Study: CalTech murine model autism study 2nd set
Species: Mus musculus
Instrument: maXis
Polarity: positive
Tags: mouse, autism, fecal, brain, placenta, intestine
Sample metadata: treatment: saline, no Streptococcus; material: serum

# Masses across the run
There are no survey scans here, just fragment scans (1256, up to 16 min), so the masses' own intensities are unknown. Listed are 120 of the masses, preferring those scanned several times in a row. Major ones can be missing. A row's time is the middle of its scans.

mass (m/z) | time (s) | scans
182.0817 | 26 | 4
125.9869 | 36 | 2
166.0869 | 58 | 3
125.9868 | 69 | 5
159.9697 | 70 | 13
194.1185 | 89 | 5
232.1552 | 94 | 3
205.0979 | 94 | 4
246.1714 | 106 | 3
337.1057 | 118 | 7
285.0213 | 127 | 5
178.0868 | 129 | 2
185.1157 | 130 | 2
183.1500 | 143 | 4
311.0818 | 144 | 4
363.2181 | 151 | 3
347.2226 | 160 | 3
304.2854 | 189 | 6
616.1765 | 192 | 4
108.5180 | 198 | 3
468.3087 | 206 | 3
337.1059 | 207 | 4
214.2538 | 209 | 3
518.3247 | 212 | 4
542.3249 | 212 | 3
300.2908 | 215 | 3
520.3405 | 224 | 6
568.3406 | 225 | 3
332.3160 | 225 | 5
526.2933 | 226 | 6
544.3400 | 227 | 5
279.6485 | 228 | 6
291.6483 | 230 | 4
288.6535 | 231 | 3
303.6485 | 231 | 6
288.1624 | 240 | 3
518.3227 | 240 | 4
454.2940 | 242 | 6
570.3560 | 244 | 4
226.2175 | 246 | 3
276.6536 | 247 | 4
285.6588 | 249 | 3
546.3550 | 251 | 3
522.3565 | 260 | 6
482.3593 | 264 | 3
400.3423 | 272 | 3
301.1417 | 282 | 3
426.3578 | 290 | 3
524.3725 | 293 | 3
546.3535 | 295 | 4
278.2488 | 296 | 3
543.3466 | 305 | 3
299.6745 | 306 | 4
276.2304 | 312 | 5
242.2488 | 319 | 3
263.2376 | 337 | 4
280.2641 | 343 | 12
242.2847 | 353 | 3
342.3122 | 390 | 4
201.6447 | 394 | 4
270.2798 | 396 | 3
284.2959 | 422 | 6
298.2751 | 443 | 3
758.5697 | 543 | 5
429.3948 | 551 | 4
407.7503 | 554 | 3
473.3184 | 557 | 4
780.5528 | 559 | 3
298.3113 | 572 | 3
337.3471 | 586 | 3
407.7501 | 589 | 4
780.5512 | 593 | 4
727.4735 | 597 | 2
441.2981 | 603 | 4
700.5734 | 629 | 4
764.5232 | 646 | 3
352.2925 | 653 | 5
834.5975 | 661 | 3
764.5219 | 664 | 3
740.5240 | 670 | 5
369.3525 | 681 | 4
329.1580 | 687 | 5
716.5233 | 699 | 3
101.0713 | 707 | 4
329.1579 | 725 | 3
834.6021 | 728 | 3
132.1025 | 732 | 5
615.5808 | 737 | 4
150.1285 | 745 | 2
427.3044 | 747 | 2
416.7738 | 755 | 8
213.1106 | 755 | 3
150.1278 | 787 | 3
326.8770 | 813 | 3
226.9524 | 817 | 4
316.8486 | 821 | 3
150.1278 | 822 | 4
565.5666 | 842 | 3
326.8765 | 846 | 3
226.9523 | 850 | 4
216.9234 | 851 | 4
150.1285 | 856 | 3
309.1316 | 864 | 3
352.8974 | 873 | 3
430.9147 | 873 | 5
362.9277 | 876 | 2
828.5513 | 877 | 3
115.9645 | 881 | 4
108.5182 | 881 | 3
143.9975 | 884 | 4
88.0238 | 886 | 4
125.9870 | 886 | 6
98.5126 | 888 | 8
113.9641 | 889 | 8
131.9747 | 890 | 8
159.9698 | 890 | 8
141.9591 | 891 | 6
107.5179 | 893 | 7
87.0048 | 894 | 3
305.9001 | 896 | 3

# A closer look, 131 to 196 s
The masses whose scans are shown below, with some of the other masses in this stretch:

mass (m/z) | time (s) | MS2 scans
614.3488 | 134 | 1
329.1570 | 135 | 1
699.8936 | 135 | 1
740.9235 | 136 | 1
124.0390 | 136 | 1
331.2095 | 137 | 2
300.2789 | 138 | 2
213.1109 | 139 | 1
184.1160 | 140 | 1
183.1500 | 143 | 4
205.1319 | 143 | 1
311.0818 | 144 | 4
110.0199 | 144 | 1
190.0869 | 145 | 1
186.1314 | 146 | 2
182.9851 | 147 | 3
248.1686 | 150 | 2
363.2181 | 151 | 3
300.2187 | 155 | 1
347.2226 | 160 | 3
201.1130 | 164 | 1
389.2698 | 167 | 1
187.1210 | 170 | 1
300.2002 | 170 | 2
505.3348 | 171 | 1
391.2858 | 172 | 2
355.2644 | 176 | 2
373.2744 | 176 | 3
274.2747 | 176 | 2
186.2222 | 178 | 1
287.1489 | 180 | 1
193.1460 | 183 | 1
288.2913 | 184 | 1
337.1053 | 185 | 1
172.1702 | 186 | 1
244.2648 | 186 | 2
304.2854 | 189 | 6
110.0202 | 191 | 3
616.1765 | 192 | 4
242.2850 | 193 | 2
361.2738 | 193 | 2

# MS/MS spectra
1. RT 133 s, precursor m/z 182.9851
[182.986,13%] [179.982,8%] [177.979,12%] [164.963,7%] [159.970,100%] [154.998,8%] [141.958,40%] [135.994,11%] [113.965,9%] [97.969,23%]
Reads as inorganic or metal-containing ion. Confidence 0.80.

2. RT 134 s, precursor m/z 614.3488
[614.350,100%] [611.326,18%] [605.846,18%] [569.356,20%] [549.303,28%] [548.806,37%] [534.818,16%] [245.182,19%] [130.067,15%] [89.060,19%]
Unassigned.

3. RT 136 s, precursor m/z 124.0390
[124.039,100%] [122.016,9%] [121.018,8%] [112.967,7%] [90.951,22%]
Best ion formula, uncertain: C6H6NO2+.

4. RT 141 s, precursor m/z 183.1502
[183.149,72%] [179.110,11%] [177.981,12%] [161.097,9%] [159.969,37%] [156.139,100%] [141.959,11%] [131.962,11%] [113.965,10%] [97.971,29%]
The ion is C10H19N2O+. This scan alone may not settle the call.

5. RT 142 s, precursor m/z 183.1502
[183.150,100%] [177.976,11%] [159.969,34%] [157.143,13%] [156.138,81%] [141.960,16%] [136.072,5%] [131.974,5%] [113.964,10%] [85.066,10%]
Likely formula C10H18N2O ([M+H]+, ion C10H19N2O+). This scan alone may not settle the call. Confidence 0.83.
Peak formulas, by exact mass:
183.150 precursor
156.138 C9H18NO+ (loss of HCN)
85.066 C5H9O+ (loss of C5H10N2)

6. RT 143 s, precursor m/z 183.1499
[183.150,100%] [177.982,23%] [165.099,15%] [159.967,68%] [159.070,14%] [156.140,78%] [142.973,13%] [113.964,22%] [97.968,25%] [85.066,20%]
The ion is C10H19N2O+. This scan alone may not settle the call. Some main peaks are unassigned, so the spectrum may be mixed.

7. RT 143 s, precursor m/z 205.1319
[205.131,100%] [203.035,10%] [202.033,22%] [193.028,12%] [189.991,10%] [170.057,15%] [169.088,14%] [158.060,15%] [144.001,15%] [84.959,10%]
Comes out with scan 5, and the two masses fit one molecule, C10H18N2O, as [M+H]+ there and [M+Na]+ here. So this ion is probably C10H18N2NaO+.

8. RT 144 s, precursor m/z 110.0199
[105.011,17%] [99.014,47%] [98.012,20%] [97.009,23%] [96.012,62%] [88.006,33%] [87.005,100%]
Reads as inorganic or metal-containing ion. This scan alone may not settle the call. Confidence 0.78.

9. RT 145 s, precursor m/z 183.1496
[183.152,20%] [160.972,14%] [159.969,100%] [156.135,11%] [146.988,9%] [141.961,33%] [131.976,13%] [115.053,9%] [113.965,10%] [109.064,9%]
The ion is C10H19N2O+. This scan alone may not settle the call. Some main peaks are unassigned, so the spectrum may be mixed.

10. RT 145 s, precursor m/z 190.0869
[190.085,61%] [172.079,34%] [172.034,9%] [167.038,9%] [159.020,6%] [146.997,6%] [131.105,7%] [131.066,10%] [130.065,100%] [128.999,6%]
Likely formula C11H11NO2 ([M+H]+, ion C11H12NO2+). Confidence 0.92.
Peak formulas, by exact mass:
190.085 precursor
130.065 C9H8N+ (loss of C2H4O2)
Structure candidates for C11H11NO2 [M+H]+, most likely first:
Indole-3-propionic acid, O=C(O)CCc1c[nH]c2ccccc12 0.39
not listed 0.61

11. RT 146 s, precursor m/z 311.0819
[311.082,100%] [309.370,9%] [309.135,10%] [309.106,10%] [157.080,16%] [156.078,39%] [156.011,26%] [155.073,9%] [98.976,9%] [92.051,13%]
[M+H]+ of C12H14N4O4S; best candidate, uncertain: Sulfadimethoxine, COc1cc(NS(=O)(=O)c2ccc(N)cc2)nc(OC)n1. Confidence 0.58. Likely class: Benzene and substituted derivatives.
Peak formulas, by exact mass:
311.082 precursor
156.078 C6H10N3O2+ (loss of C6H5NO2S)
156.011 C6H6NO2S+ (loss of C6H9N3O2)
155.073 C11H9N+•
98.976 H3O4S+
92.051 C6H6N+
Structure candidates for C12H14N4O4S [M+H]+, most likely first:
Sulfadimethoxine, COc1cc(NS(=O)(=O)c2ccc(N)cc2)nc(OC)n1 0.58
Sulfadoxine, COc1ncnc(NS(=O)(=O)c2ccc(N)cc2)c1OC 0.11
sulphamoprine, COc1cc(OC)nc(NS(=O)(=O)c2ccc(N)cc2)n1 0.07
not listed 0.24

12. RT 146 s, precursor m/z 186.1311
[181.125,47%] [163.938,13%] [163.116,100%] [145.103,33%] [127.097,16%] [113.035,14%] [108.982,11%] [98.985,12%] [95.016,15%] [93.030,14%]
Not annotated.

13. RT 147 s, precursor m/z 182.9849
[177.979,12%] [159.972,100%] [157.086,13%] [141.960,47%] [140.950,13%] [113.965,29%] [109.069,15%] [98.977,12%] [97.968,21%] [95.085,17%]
Reads as inorganic or metal-containing ion. Confidence 0.80.

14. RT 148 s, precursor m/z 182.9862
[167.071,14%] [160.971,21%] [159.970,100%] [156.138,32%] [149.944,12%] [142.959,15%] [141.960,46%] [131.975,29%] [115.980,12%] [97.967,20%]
Reads as inorganic or metal-containing ion. Confidence 0.80.

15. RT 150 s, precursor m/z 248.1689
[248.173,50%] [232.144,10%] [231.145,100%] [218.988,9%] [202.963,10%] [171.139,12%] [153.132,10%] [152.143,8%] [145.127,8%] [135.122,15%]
Unknown.

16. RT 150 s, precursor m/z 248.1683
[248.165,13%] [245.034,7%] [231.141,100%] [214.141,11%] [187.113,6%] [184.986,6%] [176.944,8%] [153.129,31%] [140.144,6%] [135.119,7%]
Losses from the precursor: NH3 to 231.141.

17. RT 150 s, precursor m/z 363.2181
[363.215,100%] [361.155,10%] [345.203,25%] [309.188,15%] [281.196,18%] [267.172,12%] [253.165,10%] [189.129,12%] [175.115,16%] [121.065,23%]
Likely formula C21H30O5 ([M+H]+, ion C21H31O5+).

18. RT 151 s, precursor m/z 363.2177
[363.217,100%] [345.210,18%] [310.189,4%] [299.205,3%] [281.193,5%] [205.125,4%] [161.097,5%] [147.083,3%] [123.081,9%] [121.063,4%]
Best ion formula, uncertain: C21H31O5+. This scan alone may not settle the call.

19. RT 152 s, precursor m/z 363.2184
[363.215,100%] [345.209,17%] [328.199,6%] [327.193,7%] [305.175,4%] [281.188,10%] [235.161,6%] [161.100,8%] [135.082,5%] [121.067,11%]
Likely formula C21H30O5 ([M+H]+, ion C21H31O5+).

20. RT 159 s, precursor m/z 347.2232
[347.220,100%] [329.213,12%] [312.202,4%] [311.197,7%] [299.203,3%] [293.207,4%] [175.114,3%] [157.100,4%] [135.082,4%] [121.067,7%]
Likely formula C21H30O4 ([M+H]+, ion C21H31O4+).

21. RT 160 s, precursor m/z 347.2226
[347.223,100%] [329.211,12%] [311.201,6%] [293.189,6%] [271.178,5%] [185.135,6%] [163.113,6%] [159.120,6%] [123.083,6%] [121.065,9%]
The ion is C21H31O4+.

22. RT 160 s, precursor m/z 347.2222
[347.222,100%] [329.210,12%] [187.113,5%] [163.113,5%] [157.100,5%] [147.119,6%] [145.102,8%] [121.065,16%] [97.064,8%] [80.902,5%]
The ion is C21H31O4+. Confidence 1.00.
Peak formulas, by exact mass:
347.222 precursor
329.210 C21H29O3+ (loss of H2O)
187.113 C13H15O+ (loss of C8H16O3)
163.113 C11H15O+ (loss of C10H16O3)
145.102 C11H13+
121.065 C8H9O+
97.064 C6H9O+
Structure candidates for C21H30O4 [M+H]+, most likely first:
21-Deoxycortisol, CC(=O)C1(O)CCC2C3CCC4=CC(=O)CCC4(C)C3C(O)CC21C 0.07
11alpha,15alpha-Dihydroxypregn-4-ene-3,20-dione, CC(=O)C1CC(O)C2C3CCC4=CC(=O)CCC4(C)C3C(O)CC12C 0.05
not listed 0.88

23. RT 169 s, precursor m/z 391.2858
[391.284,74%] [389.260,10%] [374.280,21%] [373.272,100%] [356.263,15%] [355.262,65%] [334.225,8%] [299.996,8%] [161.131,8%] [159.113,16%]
Likely formula C24H38O4 ([M+H]+, ion C24H39O4+). Confidence 0.70.
Peak formulas, by exact mass:
391.284 precursor
374.280 C24H38O3+•
373.272 C24H37O3+ (loss of H2O)
355.262 C24H35O2+ (loss of 2 H2O)

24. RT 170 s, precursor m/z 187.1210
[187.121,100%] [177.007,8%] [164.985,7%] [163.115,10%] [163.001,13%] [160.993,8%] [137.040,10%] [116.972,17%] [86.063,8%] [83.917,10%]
The ion is C10H16N2Na+. Another ion of the same compound would help confirm this.

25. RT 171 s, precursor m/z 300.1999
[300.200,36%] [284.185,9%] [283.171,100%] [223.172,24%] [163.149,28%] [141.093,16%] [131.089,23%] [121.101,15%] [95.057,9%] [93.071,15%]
Best ion formula, uncertain: C16H30NO2S+. Confidence 0.59.
Peak formulas, by exact mass:
300.200 precursor
283.171 C16H27O2S+ (loss of NH3)
163.149 C12H19+ (loss of C4H11NO2S)
131.089 C7H15S+ (loss of C9H15NO2)
121.101 C9H13+ (loss of C7H17NO2S)
93.071 C7H9+

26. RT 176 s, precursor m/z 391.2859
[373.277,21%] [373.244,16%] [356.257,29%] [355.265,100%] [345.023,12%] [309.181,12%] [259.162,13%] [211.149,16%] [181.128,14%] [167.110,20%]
Likely formula C24H38O4 ([M+H]+, ion C24H39O4+). Some main peaks are unassigned, so the spectrum may be mixed.

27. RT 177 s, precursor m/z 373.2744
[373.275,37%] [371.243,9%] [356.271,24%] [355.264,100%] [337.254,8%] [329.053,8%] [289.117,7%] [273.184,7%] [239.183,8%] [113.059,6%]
Likely formula C24H36O3 ([M+H]+, ion C24H37O3+). Confidence 0.81. Likely class: Steroids and steroid derivatives.
Peak formulas, by exact mass:
373.275 precursor
356.271 C24H36O2+•
355.264 C24H35O2+ (loss of H2O)
337.254 C24H33O+ (loss of 2 H2O)
273.184 C18H25O2+ (loss of C6H12O)
113.059 C6H9O2+

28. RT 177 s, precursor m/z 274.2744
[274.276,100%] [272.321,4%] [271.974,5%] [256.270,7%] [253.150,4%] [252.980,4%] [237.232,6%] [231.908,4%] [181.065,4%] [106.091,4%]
Best ion formula, uncertain: C16H36NO2+.

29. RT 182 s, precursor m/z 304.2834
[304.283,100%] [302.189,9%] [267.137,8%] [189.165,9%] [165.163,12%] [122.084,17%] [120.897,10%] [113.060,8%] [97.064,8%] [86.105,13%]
Best ion formula, uncertain: C17H38NO3+. This scan alone may not settle the call.

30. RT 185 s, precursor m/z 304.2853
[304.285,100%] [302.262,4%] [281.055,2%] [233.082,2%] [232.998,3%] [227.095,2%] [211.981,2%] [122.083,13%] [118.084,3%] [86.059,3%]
Best ion formula, uncertain: C17H38NO3+. This scan alone may not settle the call.

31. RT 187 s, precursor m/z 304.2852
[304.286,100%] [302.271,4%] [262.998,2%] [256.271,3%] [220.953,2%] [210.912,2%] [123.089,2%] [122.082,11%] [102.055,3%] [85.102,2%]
Best ion formula, uncertain: C17H38NO3+.

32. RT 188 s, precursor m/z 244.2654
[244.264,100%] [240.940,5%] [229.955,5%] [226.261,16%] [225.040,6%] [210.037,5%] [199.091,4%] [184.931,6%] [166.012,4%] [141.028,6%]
Best ion formula, uncertain: C15H34NO+. This scan alone may not settle the call.

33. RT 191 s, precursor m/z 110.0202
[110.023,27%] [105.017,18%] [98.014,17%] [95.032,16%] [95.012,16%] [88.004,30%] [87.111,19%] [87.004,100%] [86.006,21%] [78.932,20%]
Reads as inorganic or metal-containing ion. This scan alone may not settle the call. Confidence 0.77.

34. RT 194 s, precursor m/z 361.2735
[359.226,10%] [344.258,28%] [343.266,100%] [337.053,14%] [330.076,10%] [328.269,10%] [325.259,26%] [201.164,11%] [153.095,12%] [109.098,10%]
The ion is C23H37O3+. Confidence 0.96.
Peak formulas, by exact mass:
343.266 C23H35O2+ (loss of H2O)
201.164 C15H21+ (loss of C8H16O3)

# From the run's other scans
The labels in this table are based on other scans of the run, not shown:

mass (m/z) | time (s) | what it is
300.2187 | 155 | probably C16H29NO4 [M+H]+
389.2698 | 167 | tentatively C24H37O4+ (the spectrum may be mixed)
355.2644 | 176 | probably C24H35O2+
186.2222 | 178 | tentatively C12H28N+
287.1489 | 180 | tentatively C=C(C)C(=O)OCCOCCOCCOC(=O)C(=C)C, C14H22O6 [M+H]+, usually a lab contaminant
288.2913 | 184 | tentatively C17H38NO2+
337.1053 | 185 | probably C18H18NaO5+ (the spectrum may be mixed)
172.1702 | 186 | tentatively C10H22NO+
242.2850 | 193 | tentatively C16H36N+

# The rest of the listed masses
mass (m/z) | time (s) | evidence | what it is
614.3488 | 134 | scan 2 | unknown
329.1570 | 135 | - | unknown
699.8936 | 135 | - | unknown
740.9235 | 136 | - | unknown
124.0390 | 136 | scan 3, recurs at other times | tentatively C6H6NO2+ (perhaps background, or a peak's tail)
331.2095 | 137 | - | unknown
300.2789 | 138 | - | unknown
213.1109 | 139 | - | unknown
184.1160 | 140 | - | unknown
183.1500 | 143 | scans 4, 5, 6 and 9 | probably C10H18N2O [M+H]+
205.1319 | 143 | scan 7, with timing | probably [M+Na]+ of the molecule that gives 183.1500 (C10H18N2O)
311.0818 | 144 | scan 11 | tentatively Sulfadimethoxine, C12H14N4O4S [M+H]+, often an added standard
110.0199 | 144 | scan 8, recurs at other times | probably an inorganic or metal-containing ion (perhaps background, or a peak's tail)
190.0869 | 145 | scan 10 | probably C11H11NO2 [M+H]+
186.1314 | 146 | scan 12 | unknown
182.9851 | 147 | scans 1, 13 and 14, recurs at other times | probably an inorganic or metal-containing ion (perhaps background, or a peak's tail)
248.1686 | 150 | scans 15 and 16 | unknown
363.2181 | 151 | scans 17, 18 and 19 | probably C21H30O5 [M+H]+
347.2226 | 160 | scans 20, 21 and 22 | probably C21H30O4 [M+H]+
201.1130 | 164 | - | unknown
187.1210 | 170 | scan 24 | probably C10H16N2Na+
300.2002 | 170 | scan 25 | tentatively C16H30NO2S+
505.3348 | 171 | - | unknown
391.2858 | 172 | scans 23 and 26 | probably C24H38O4 [M+H]+
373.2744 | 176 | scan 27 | probably C24H36O3 [M+H]+
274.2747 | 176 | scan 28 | tentatively C16H36NO2+
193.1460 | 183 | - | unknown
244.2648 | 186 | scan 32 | tentatively C15H34NO+
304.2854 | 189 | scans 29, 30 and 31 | tentatively C17H38NO3+
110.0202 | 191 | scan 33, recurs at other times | probably an inorganic or metal-containing ion (perhaps background, or a peak's tail)
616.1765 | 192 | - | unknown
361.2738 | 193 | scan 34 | C23H37O3+

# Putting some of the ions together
- At 143 s, 2 masses probably come from one molecule, C10H18N2O: 183.1500 [M+H]+ and 205.1319 [M+Na]+.